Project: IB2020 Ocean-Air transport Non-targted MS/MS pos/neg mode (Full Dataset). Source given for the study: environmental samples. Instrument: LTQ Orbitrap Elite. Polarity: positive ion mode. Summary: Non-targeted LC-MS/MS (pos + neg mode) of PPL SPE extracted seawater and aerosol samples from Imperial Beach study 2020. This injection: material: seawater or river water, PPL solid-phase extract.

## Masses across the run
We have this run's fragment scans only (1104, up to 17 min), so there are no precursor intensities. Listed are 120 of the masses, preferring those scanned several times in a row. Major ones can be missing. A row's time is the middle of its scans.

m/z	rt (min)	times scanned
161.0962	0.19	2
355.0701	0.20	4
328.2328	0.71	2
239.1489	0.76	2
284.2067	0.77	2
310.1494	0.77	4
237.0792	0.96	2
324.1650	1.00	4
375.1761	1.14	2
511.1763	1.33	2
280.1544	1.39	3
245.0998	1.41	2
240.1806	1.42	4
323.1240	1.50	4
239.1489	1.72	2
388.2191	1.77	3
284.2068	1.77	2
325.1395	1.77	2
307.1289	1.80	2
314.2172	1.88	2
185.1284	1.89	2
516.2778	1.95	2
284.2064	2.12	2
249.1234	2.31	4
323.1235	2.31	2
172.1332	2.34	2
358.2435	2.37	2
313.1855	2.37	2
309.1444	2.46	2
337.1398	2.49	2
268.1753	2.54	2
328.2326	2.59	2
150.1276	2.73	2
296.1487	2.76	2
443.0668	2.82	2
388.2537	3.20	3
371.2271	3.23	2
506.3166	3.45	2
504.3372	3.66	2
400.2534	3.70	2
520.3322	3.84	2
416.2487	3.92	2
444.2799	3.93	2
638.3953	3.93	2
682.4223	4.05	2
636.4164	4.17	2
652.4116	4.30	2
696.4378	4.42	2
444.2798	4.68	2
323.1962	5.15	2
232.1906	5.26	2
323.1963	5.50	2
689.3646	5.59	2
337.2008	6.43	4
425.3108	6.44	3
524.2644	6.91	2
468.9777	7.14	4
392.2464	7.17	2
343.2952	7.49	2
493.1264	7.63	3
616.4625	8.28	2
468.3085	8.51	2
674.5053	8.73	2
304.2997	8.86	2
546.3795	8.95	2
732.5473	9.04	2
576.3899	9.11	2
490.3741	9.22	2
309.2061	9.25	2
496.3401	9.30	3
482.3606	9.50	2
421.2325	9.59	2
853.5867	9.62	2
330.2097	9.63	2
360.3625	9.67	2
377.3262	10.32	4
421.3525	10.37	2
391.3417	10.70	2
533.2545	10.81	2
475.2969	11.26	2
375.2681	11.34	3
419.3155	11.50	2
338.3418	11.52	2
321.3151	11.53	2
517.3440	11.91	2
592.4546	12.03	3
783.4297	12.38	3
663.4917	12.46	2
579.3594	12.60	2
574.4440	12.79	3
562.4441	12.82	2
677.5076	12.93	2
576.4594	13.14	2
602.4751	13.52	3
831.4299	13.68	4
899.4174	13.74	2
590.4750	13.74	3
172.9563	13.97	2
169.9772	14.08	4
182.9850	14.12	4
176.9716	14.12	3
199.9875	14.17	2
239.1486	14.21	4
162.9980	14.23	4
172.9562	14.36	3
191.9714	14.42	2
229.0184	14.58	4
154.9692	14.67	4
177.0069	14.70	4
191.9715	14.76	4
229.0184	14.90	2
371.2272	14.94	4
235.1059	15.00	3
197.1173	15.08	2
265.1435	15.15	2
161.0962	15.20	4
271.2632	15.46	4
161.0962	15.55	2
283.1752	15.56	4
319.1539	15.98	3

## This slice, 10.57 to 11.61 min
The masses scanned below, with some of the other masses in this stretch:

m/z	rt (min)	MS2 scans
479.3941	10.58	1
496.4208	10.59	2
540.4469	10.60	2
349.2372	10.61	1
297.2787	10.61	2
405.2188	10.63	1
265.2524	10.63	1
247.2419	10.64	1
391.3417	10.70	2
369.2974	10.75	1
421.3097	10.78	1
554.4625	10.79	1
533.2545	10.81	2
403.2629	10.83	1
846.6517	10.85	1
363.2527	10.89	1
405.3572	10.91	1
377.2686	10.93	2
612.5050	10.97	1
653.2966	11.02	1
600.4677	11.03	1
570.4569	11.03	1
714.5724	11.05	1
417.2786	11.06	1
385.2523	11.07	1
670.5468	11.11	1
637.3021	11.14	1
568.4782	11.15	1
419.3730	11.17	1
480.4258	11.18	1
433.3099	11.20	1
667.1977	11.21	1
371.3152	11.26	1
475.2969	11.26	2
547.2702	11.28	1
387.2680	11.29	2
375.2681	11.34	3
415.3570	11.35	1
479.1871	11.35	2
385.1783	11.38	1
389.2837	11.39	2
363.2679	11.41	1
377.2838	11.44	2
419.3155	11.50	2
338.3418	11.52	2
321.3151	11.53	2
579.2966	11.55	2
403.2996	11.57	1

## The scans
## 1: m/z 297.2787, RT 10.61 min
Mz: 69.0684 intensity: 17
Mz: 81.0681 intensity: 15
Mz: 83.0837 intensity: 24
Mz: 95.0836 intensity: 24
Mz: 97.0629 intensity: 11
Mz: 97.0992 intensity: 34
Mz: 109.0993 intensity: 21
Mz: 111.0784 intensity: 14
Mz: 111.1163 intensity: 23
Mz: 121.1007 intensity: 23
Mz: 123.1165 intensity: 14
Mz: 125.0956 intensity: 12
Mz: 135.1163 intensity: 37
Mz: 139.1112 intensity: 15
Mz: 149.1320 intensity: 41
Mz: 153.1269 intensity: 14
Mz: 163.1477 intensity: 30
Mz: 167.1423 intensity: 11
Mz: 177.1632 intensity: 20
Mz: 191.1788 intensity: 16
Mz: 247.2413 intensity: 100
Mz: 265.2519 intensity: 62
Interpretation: Likely formula C19H36O2 ([M+H]+, ion C19H37O2+). Confidence 0.96.
Peak formulas, by exact mass: 111.1163 = C8H15+; 121.1007 = C9H13+; 123.1165 = C9H15+; 125.0956 = C8H13O+; 135.1163 = C10H15+; 139.1112 = C9H15O+; 149.1320 = C11H17+; 153.1269 = C10H17O+; 163.1477 = C12H19+; 167.1423 = C11H19O+; 247.2413 = C18H31+; 265.2519 = C18H33O+ loss of CH4O

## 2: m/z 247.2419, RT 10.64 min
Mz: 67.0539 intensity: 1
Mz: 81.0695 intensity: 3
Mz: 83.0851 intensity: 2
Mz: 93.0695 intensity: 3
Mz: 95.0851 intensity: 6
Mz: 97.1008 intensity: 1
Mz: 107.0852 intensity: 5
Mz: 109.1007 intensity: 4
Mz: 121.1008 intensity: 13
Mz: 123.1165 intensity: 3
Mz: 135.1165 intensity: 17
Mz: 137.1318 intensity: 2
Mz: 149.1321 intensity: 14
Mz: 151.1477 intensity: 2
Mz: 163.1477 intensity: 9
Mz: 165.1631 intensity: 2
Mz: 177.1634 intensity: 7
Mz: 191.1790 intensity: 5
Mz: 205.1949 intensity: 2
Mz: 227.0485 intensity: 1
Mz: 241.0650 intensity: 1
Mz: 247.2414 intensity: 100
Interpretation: Composition C18H31+; not identified further. Confidence 1.00.
Peak formulas, by exact mass: 67.0539 = C5H7+; 81.0695 = C6H9+; 83.0851 = C6H11+; 93.0695 = C7H9+; 95.0851 = C7H11+; 97.1008 = C7H13+; 107.0852 = C8H11+; 109.1007 = C8H13+; 121.1008 = C9H13+; 123.1165 = C9H15+; 135.1165 = C10H15+; 137.1318 = C10H17+; 149.1321 = C11H17+ loss of C7H14; 151.1477 = C11H19+ loss of C7H12; 163.1477 = C12H19+ loss of C6H12; 165.1631 = C12H21+ loss of C6H10; 177.1634 = C13H21+ loss of C5H10; 191.1790 = C14H23+ loss of C4H8; 205.1949 = C15H25+ loss of C3H6; 247.2414 = C18H31+ (precursor)

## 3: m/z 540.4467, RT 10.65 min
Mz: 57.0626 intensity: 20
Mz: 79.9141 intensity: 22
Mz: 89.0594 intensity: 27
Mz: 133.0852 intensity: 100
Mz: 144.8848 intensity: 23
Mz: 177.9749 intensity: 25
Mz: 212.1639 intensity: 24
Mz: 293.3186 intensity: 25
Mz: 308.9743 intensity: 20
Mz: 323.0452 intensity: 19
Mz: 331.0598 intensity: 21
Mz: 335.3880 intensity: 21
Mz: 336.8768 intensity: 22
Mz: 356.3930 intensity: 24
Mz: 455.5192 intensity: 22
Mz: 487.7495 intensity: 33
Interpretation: Tentative composition C28H62NO8+.

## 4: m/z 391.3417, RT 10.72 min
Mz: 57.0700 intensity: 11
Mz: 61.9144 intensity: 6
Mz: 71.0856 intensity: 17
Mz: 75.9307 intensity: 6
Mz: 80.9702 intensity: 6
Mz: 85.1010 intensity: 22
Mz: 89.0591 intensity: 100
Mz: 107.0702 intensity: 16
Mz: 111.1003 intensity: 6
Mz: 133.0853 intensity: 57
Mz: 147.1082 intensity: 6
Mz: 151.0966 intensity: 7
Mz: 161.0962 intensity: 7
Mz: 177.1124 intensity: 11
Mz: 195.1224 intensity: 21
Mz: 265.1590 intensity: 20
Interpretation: [M+H]+ of C22H46O5; a weak lead is 2-[2-[2-(2-tetradecoxyethoxy)ethoxy]ethoxy]ethanol, CCCCCCCCCCCCCCOCCOCCOCCOCCO or something close to it. Confidence 0.63.
Peak formulas, by exact mass: 57.0700 = C4H9+; 71.0856 = C5H11+; 85.1010 = C6H13+; 107.0702 = C4H11O3+; 151.0966 = C6H15O4+; 195.1224 = C8H19O5+

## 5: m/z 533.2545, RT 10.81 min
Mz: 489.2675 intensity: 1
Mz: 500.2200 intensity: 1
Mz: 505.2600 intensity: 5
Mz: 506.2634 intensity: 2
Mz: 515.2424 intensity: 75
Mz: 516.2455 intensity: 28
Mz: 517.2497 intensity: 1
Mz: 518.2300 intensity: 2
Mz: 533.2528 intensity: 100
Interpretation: Tentative composition C33H33N4O3+. Confidence 0.60.
Peak formulas, by exact mass: 515.2424 = C33H31N4O2+ loss of H2O; 533.2528 = C33H33N4O3+ (precursor)

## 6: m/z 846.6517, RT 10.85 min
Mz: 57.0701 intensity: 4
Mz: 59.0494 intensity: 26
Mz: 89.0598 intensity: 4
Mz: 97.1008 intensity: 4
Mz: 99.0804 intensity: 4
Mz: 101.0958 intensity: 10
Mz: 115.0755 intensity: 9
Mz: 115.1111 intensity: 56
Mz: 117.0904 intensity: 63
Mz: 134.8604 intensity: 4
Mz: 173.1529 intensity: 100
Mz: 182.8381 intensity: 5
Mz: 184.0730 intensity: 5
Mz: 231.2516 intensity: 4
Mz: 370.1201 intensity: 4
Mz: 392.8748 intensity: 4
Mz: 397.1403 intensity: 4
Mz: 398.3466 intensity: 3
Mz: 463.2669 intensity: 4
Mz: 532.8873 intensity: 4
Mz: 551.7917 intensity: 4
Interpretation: Likely formula C43H88O14 ([M+NH4]+, ion C43H92NO14+). Confidence 0.81. Likely class: Organooxygen compounds.
Peak formulas, by exact mass: 59.0494 = C3H7O+; 89.0598 = C4H9O2+; 101.0958 = C6H13O+; 115.0755 = C6H11O2+; 115.1111 = C7H15O+; 117.0904 = C6H13O2+; 173.1529 = C10H21O2+
Structure candidates for C43H88O14 [M+NH4]+, most likely first: CCCCOCC(C)OCC(C)OCC(C)OCC(C)OCC(C)OCC(C)OCC(C)OCC(C)OCC(C)OCC(C)OCC(C)OCC(C)OCC(C)O (in silico) (17%); CCCCOC(C)COC(C)COC(C)COC(C)COC(C)COC(C)COC(C)COC(C)COC(C)COC(C)COC(C)COC(C)COC(C)CO (9%); something else (74%)

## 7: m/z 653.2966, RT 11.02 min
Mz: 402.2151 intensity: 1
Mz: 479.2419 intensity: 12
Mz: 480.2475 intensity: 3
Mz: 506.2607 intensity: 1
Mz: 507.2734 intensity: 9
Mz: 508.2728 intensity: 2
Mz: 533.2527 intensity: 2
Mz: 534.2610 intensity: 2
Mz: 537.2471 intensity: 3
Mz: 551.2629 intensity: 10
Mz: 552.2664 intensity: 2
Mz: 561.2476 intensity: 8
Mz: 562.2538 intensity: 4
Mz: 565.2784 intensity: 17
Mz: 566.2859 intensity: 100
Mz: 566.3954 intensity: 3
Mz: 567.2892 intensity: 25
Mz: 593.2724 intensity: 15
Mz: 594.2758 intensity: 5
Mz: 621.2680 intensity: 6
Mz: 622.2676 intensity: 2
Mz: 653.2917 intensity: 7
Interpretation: Likely formula C37H40N4O7 ([M+H]+, ion C37H41N4O7+). Confidence 0.97.
Peak formulas, by exact mass: 551.2629 = C33H35N4O4+; 561.2476 = C34H33N4O4+ loss of C3H8O3; 565.2784 = C34H37N4O4+ loss of C3H4O3; 593.2724 = C35H37N4O5+ loss of C2H4O2; 621.2680 = C36H37N4O6+ loss of CH4O; 653.2917 = C37H41N4O7+ (precursor)
Structure candidates for C37H40N4O7 [M+H]+, most likely first: C=Cc1c(C)c2cc3nc(c4c5nc(cc6[nH]c(cc1[nH]2)c(C)c6CC)C(C)=C5C(=O)OC4(OC)C(=O)OC)C(CCC(=O)OC)C3C (15%); C=Cc1c(C)c2cc3nc(c(C(=O)C(=O)OC)c4nc(cc5[nH]c(cc1[nH]2)c(C)c5CC)C(C)=C4C(=O)OC)C(CCC(=O)OC)C3C (in silico) (5%); something else (80%)

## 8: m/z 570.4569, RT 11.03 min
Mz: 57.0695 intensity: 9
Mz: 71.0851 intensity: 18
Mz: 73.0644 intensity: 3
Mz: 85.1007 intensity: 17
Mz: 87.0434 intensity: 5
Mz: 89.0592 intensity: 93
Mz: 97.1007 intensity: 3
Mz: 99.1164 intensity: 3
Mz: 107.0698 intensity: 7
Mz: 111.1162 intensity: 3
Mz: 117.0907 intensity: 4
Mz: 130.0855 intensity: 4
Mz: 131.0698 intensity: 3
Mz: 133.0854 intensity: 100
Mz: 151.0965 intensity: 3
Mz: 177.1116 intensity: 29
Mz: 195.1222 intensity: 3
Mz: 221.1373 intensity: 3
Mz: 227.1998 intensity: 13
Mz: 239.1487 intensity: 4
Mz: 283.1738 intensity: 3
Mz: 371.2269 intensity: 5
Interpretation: [M+NH4]+ of C29H60O9; a weak lead is CCCCCCCCCCCCCOCCOCCOCCOCCOCCOCCOCCOCCO or something close to it. Confidence 0.52.
Peak formulas, by exact mass: 57.0695 = C4H9+; 71.0851 = C5H11+; 85.1007 = C6H13+; 87.0434 = C4H7O2+; 89.0592 = C4H9O2+; 107.0698 = C4H11O3+; 117.0907 = C6H13O2+; 133.0854 = C6H13O3+; 177.1116 = C8H17O4+; 227.1998 = C14H27O2+; 371.2269 = C16H35O9+
Structure candidates for C29H60O9 [M+NH4]+, most likely first: CCCCCCCCCCCCCOCCOCCOCCOCCOCCOCCOCCOCCO (32%); CC(C)CCCCCCCCCCOCCOCCOCCOCCOCCOCCOCCOCCO (10%); something else (58%)

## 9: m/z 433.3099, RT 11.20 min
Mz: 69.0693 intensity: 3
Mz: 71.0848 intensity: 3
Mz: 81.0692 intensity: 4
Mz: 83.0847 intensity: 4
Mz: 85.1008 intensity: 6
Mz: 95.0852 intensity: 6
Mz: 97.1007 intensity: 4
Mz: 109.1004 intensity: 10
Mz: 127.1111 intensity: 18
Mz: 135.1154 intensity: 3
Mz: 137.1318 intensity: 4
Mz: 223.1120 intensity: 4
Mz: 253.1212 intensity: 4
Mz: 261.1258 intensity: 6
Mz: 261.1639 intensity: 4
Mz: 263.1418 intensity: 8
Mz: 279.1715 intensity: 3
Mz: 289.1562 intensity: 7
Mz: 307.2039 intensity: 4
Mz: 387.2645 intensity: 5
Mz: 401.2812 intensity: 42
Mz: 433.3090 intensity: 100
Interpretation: Tentative composition C30H41O2+. Confidence 0.65.
Peak formulas, by exact mass: 69.0693 = C5H9+; 71.0848 = C5H11+; 81.0692 = C6H9+; 83.0847 = C6H11+; 85.1008 = C6H13+; 95.0852 = C7H11+; 97.1007 = C7H13+; 109.1004 = C8H13+; 127.1111 = C8H15O+; 135.1154 = C10H15+; 137.1318 = C10H17+; 253.1212 = C17H17O2+; 261.1258 = C19H17O+; 263.1418 = C19H19O+; 307.2039 = C22H27O+; 401.2812 = C29H37O+ loss of CH4O; 433.3090 = C30H41O2+ (precursor)

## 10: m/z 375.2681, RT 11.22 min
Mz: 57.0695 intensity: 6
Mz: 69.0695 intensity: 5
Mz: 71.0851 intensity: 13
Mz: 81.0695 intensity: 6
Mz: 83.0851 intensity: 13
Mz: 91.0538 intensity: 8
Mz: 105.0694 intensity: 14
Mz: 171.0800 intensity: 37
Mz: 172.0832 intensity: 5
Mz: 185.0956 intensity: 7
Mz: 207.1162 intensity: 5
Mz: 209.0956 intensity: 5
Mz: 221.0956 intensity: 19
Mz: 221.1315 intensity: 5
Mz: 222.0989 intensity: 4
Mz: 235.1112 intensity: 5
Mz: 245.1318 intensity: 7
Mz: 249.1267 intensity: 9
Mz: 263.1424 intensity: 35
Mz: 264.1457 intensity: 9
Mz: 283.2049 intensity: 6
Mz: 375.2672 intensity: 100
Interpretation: Tentative composition C27H35O+. Confidence 0.76.
Peak formulas, by exact mass: 57.0695 = C4H9+; 69.0695 = C5H9+; 71.0851 = C5H11+; 81.0695 = C6H9+; 83.0851 = C6H11+; 91.0538 = C7H7+; 105.0694 = C8H9+; 171.0800 = C12H11O+; 185.0956 = C13H13O+; 207.1162 = C16H15+; 209.0956 = C15H13O+; 221.0956 = C16H13O+; 221.1315 = C17H17+; 235.1112 = C17H15O+; 245.1318 = C19H17+; 249.1267 = C18H17O+; 263.1424 = C19H19O+; 283.2049 = C20H27O+ loss of C7H8; 375.2672 = C27H35O+ (precursor)

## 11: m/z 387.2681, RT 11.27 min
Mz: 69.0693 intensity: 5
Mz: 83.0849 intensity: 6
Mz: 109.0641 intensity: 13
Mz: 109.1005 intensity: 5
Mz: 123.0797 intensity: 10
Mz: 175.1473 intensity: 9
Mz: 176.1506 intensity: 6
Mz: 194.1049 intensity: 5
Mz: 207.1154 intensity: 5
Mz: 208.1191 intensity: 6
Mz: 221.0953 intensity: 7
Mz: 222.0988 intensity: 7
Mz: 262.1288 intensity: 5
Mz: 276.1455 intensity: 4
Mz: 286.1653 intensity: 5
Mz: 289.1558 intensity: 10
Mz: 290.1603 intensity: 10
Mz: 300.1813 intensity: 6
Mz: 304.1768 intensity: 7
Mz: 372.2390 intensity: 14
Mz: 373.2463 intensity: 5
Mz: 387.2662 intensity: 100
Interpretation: By mass alone: 123.0797 C8H11O+, 109.1005 C8H13+, 109.0641 C7H9O+, 83.0849 C6H11+, 69.0693 C5H9+.

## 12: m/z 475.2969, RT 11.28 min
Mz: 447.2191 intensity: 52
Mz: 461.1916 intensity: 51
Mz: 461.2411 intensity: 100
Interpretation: Tentative composition C28H44O4P+. A better scan would help confirm this.

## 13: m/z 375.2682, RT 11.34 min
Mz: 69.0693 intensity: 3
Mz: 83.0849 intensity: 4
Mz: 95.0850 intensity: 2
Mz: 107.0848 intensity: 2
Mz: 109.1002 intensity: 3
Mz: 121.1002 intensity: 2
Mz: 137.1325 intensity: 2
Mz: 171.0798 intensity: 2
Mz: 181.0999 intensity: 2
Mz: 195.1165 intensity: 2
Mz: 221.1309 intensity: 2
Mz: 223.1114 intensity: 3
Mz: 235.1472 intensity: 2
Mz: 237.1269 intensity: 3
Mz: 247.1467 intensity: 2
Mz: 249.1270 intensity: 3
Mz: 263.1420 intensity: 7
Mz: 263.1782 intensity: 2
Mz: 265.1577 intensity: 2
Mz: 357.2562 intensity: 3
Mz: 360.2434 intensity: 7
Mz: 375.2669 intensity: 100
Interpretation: Tentative composition C27H35O+. A better scan would help confirm this. Confidence 0.73.
Peak formulas, by exact mass: 69.0693 = C5H9+; 83.0849 = C6H11+; 95.0850 = C7H11+; 107.0848 = C8H11+; 109.1002 = C8H13+; 121.1002 = C9H13+; 137.1325 = C10H17+; 171.0798 = C12H11O+; 181.0999 = C14H13+; 195.1165 = C15H15+; 221.1309 = C17H17+; 223.1114 = C16H15O+; 235.1472 = C18H19+; 237.1269 = C17H17O+; 247.1467 = C19H19+; 249.1270 = C18H17O+; 263.1420 = C19H19O+; 263.1782 = C20H23+; 265.1577 = C19H21O+; 357.2562 = C27H33+ loss of H2O; 360.2434 = C26H32O+•; 375.2669 = C27H35O+ (precursor)

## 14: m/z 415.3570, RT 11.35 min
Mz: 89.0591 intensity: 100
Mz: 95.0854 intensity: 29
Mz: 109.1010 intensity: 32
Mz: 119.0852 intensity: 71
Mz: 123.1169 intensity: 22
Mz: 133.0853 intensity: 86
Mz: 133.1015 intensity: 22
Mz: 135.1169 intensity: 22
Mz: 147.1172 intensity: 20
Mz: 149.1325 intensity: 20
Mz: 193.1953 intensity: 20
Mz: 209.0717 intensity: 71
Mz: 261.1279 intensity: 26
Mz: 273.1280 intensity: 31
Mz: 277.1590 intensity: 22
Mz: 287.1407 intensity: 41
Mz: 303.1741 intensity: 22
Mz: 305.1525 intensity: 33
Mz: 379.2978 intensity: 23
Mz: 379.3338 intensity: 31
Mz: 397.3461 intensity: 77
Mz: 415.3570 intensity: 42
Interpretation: Likely formula C28H46O2 ([M+H]+, ion C28H47O2+). Confidence 0.74.
Peak formulas, by exact mass: 95.0854 = C7H11+; 109.1010 = C8H13+; 119.0852 = C9H11+; 123.1169 = C9H15+; 133.1015 = C10H13+; 135.1169 = C10H15+; 147.1172 = C11H15+; 149.1325 = C11H17+; 193.1953 = C14H25+; 379.3338 = C28H43+ loss of 2 H2O; 397.3461 = C28H45O+ loss of H2O; 415.3570 = C28H47O2+ (precursor)

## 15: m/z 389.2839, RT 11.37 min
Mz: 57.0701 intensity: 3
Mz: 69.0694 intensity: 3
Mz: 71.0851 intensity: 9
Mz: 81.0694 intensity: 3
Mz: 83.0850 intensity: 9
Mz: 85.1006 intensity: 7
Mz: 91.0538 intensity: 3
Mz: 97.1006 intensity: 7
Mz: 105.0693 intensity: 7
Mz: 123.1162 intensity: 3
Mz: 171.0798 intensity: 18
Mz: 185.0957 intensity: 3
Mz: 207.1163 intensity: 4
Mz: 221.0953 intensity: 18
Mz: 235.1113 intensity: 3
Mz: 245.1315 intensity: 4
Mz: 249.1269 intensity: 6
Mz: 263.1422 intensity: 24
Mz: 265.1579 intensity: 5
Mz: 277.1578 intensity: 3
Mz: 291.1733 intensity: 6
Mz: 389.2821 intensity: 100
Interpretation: Tentative composition C28H37O+. A better scan would help confirm this. Confidence 0.81.
Peak formulas, by exact mass: 57.0701 = C4H9+; 69.0694 = C5H9+; 71.0851 = C5H11+; 81.0694 = C6H9+; 83.0850 = C6H11+; 85.1006 = C6H13+; 91.0538 = C7H7+; 97.1006 = C7H13+; 105.0693 = C8H9+; 123.1162 = C9H15+; 171.0798 = C12H11O+; 185.0957 = C13H13O+; 207.1163 = C16H15+; 221.0953 = C16H13O+; 235.1113 = C17H15O+; 245.1315 = C19H17+; 249.1269 = C18H17O+; 263.1422 = C19H19O+; 265.1579 = C19H21O+; 277.1578 = C20H21O+; 291.1733 = C21H23O+ loss of C7H14; 389.2821 = C28H37O+ (precursor)

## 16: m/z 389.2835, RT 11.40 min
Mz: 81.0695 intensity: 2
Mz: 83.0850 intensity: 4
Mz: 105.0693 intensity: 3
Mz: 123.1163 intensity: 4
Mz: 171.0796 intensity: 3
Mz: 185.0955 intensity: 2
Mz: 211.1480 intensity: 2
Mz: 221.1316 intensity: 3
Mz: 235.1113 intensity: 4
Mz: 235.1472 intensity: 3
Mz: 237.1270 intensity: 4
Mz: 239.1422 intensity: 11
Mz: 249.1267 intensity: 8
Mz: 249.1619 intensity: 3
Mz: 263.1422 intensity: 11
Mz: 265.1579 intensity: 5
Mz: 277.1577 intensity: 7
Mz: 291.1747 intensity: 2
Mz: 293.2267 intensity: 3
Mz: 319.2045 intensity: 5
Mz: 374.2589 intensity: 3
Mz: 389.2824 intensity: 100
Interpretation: Tentative composition C28H37O+. Confidence 0.82.
Peak formulas, by exact mass: 81.0695 = C6H9+; 83.0850 = C6H11+; 105.0693 = C8H9+; 123.1163 = C9H15+; 171.0796 = C12H11O+; 185.0955 = C13H13O+; 211.1480 = C16H19+; 221.1316 = C17H17+; 235.1113 = C17H15O+; 235.1472 = C18H19+; 237.1270 = C17H17O+; 239.1422 = C17H19O+; 249.1267 = C18H17O+; 249.1619 = C19H21+; 263.1422 = C19H19O+; 265.1579 = C19H21O+; 277.1577 = C20H21O+; 319.2045 = C23H27O+ loss of C5H10; 374.2589 = C27H34O+•; 389.2824 = C28H37O+ (precursor)

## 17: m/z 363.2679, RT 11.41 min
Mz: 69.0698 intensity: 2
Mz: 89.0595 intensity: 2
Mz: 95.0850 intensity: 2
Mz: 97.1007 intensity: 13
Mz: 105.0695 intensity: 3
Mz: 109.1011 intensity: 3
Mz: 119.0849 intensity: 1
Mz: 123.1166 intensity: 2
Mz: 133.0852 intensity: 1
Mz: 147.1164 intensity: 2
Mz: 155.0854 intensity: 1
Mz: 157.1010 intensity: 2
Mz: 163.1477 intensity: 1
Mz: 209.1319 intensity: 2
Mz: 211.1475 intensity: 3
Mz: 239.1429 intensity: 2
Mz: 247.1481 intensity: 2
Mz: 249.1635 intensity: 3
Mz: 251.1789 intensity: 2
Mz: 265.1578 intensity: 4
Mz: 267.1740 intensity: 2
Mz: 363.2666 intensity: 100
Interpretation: Tentative composition C26H35O+. Confidence 0.79.
Peak formulas, by exact mass: 69.0698 = C5H9+; 95.0850 = C7H11+; 97.1007 = C7H13+; 105.0695 = C8H9+; 109.1011 = C8H13+; 119.0849 = C9H11+; 123.1166 = C9H15+; 147.1164 = C11H15+; 155.0854 = C12H11+; 157.1010 = C12H13+; 163.1477 = C12H19+; 209.1319 = C16H17+; 211.1475 = C16H19+; 239.1429 = C17H19O+; 247.1481 = C19H19+; 249.1635 = C19H21+; 251.1789 = C19H23+; 265.1578 = C19H21O+ loss of C7H14; 267.1740 = C19H23O+ loss of C7H12; 363.2666 = C26H35O+ (precursor)

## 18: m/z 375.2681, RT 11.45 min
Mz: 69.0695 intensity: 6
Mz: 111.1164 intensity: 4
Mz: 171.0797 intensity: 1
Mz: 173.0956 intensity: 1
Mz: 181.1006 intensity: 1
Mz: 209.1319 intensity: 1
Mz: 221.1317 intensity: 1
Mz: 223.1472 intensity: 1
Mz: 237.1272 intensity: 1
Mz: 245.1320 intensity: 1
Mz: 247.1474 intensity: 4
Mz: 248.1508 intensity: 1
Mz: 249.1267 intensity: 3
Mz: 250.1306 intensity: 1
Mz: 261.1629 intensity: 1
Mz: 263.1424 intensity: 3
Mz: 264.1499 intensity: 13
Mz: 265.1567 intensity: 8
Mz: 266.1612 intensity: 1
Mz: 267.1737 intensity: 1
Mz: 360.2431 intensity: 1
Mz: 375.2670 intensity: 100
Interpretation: Tentative composition C27H35O+. Confidence 0.58.
Peak formulas, by exact mass: 69.0695 = C5H9+; 111.1164 = C8H15+; 171.0797 = C12H11O+; 173.0956 = C12H13O+; 181.1006 = C14H13+; 209.1319 = C16H17+; 221.1317 = C17H17+; 223.1472 = C17H19+; 237.1272 = C17H17O+; 245.1320 = C19H17+; 247.1474 = C19H19+; 249.1267 = C18H17O+; 261.1629 = C20H21+; 263.1424 = C19H19O+; 264.1499 = C19H20O+•; 265.1567 = C19H21O+; 267.1737 = C19H23O+; 375.2670 = C27H35O+ (precursor)
Structure candidates for C27H34O [M+H]+, most likely first: CC(C)CC=CC(C)C1CC=C2C3=C(C=CC21C)C1(C)CCC(=O)C=C1C=C3 (in silico) (15%); something else (85%)

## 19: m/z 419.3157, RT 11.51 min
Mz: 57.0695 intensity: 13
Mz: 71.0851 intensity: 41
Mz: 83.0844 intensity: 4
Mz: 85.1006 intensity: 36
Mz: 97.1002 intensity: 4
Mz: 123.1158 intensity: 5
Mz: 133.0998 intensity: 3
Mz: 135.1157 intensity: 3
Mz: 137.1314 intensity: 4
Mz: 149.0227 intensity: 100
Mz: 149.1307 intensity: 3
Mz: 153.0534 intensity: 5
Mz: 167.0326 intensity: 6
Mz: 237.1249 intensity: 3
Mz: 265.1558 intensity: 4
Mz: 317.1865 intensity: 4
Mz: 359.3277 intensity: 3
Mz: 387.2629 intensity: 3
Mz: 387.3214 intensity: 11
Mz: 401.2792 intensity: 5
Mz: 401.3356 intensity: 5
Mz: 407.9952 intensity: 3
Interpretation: Candidate ion formulas, none certain: C26H43O4+, score 0.87. Top candidate: [M+H]+ of C26H42O4. Under C26H43O4+: assigned product ions: 167.0326 C8H7O4+, 153.0534 C8H9O3+, 149.0227 C8H5O3+, 123.1158 C9H15+, 97.1002 C7H13+, 85.1006 C6H13+, 71.0851 C5H11+, 57.0695 C4H9+.

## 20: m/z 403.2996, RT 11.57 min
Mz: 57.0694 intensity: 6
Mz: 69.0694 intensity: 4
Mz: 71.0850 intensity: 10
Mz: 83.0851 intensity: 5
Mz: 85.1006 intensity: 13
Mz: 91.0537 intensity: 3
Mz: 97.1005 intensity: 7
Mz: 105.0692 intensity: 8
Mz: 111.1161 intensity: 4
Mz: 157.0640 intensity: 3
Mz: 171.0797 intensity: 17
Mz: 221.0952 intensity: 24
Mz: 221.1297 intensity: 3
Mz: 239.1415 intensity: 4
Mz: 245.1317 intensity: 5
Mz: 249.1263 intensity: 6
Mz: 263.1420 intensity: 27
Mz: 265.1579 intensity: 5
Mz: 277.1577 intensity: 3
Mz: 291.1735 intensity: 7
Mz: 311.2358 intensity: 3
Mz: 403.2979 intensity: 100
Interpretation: Precursor ion composition C29H39O+; no structure assigned.
Peak formulas, by exact mass: 57.0694 = C4H9+; 69.0694 = C5H9+; 71.0850 = C5H11+; 83.0851 = C6H11+; 85.1006 = C6H13+; 91.0537 = C7H7+; 97.1005 = C7H13+; 105.0692 = C8H9+; 111.1161 = C8H15+; 157.0640 = C11H9O+; 171.0797 = C12H11O+; 221.0952 = C16H13O+; 239.1415 = C17H19O+; 245.1317 = C19H17+; 249.1263 = C18H17O+; 263.1420 = C19H19O+; 265.1579 = C19H21O+; 277.1577 = C20H21O+; 291.1735 = C21H23O+; 311.2358 = C22H31O+ loss of C7H8; 403.2979 = C29H39O+ (precursor)

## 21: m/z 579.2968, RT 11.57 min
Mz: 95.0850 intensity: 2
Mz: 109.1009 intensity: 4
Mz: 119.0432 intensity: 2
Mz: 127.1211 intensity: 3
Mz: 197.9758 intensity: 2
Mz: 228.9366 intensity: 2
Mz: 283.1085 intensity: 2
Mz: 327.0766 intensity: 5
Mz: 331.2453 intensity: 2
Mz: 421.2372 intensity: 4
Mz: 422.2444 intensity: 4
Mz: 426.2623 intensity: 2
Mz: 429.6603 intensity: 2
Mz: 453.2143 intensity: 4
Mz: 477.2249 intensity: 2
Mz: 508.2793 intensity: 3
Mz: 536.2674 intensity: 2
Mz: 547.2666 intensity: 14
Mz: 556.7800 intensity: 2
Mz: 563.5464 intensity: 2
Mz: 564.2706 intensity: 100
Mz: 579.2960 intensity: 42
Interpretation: Tentative composition C35H39N4O4+. Confidence 0.58.
Peak formulas, by exact mass: 547.2666 = C34H35N4O3+ loss of CH4O; 564.2706 = C34H36N4O4+•; 579.2960 = C35H39N4O4+ (precursor)
Structure candidates for C35H38N4O4 [M+H]+, most likely first: CCC(O)=C1C2=NC(=C1C)C=C1NC(=C3CC(=O)C4=C(C)C(=CC5=NC(=C2)C(C)=C5CC)N=C34)C(CCC(=O)OC)C1C (9%); CCC1=C(C)C2=NC1=CC1=C(C)C3=C(O)CC(=C4NC(=C(C)C5=NC(=C2)C(C(C)=O)=C5C)C(C)C4CCC(=O)OC)C3=N1 (6%); CCCC1=C(C)C2=CC3=NC(=CC4=NC(=C5CC(=O)C6=C(C)C(=CC1=N2)N=C56)C(CCC(=O)OC)C4C)C(C)=C3C(C)O (4%); something else (81%)

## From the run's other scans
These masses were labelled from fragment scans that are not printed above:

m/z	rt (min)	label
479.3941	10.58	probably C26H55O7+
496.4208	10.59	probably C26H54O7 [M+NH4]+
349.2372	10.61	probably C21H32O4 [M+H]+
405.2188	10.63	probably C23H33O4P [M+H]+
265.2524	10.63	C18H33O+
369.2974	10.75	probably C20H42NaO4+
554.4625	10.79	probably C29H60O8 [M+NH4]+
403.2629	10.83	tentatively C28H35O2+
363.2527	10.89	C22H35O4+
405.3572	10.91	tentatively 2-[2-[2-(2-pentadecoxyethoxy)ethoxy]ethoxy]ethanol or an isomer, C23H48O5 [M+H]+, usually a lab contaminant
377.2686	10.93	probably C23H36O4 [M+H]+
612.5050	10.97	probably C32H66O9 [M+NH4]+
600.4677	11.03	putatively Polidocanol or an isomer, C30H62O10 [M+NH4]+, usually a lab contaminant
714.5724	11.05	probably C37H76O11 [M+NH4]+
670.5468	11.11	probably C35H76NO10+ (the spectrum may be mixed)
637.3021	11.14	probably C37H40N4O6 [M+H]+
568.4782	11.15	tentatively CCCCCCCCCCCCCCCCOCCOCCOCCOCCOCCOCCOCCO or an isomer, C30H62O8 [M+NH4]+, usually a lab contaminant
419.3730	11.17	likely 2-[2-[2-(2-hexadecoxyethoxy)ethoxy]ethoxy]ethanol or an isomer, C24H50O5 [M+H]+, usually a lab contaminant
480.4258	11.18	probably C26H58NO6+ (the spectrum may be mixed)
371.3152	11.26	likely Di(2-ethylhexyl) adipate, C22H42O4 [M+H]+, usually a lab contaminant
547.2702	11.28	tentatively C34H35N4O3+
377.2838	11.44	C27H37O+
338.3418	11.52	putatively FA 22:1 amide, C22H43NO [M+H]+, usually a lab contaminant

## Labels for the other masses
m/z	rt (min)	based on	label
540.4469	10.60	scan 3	tentatively C28H62NO8+
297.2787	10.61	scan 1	probably C19H36O2 [M+H]+
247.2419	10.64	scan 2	C18H31+
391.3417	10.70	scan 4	tentatively 2-[2-[2-(2-tetradecoxyethoxy)ethoxy]ethoxy]ethanol or an isomer, C22H46O5 [M+H]+, usually a lab contaminant
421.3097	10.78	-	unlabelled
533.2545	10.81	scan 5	tentatively C33H33N4O3+
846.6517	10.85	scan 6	probably C43H88O14 [M+NH4]+
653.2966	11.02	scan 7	probably C37H40N4O7 [M+H]+
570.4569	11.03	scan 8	tentatively CCCCCCCCCCCCCOCCOCCOCCOCCOCCOCCOCCOCCO or an isomer, C29H60O9 [M+NH4]+, usually a lab contaminant
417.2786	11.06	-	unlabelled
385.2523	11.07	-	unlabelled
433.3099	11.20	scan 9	tentatively C30H41O2+
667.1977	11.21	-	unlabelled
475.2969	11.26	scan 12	tentatively C28H44O4P+
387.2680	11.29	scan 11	unlabelled
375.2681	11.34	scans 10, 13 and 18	tentatively C27H35O+
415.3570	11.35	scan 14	probably C28H46O2 [M+H]+
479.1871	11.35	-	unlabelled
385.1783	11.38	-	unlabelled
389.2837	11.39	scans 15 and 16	tentatively C28H37O+
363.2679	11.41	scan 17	tentatively C26H35O+
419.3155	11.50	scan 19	unlabelled
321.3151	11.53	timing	probably [M+H-NH3]+ of the molecule that gives 338.3418 (putatively FA 22:1 amide), usually a lab contaminant
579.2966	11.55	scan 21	tentatively C35H39N4O4+
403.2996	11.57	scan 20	C29H39O+

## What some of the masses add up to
- At 11.52 min, 2 masses probably come from one molecule, putatively FA 22:1 amide (C22H43NO), usually a lab contaminant: 338.3418 [M+H]+ and 321.3151 [M+H-NH3]+.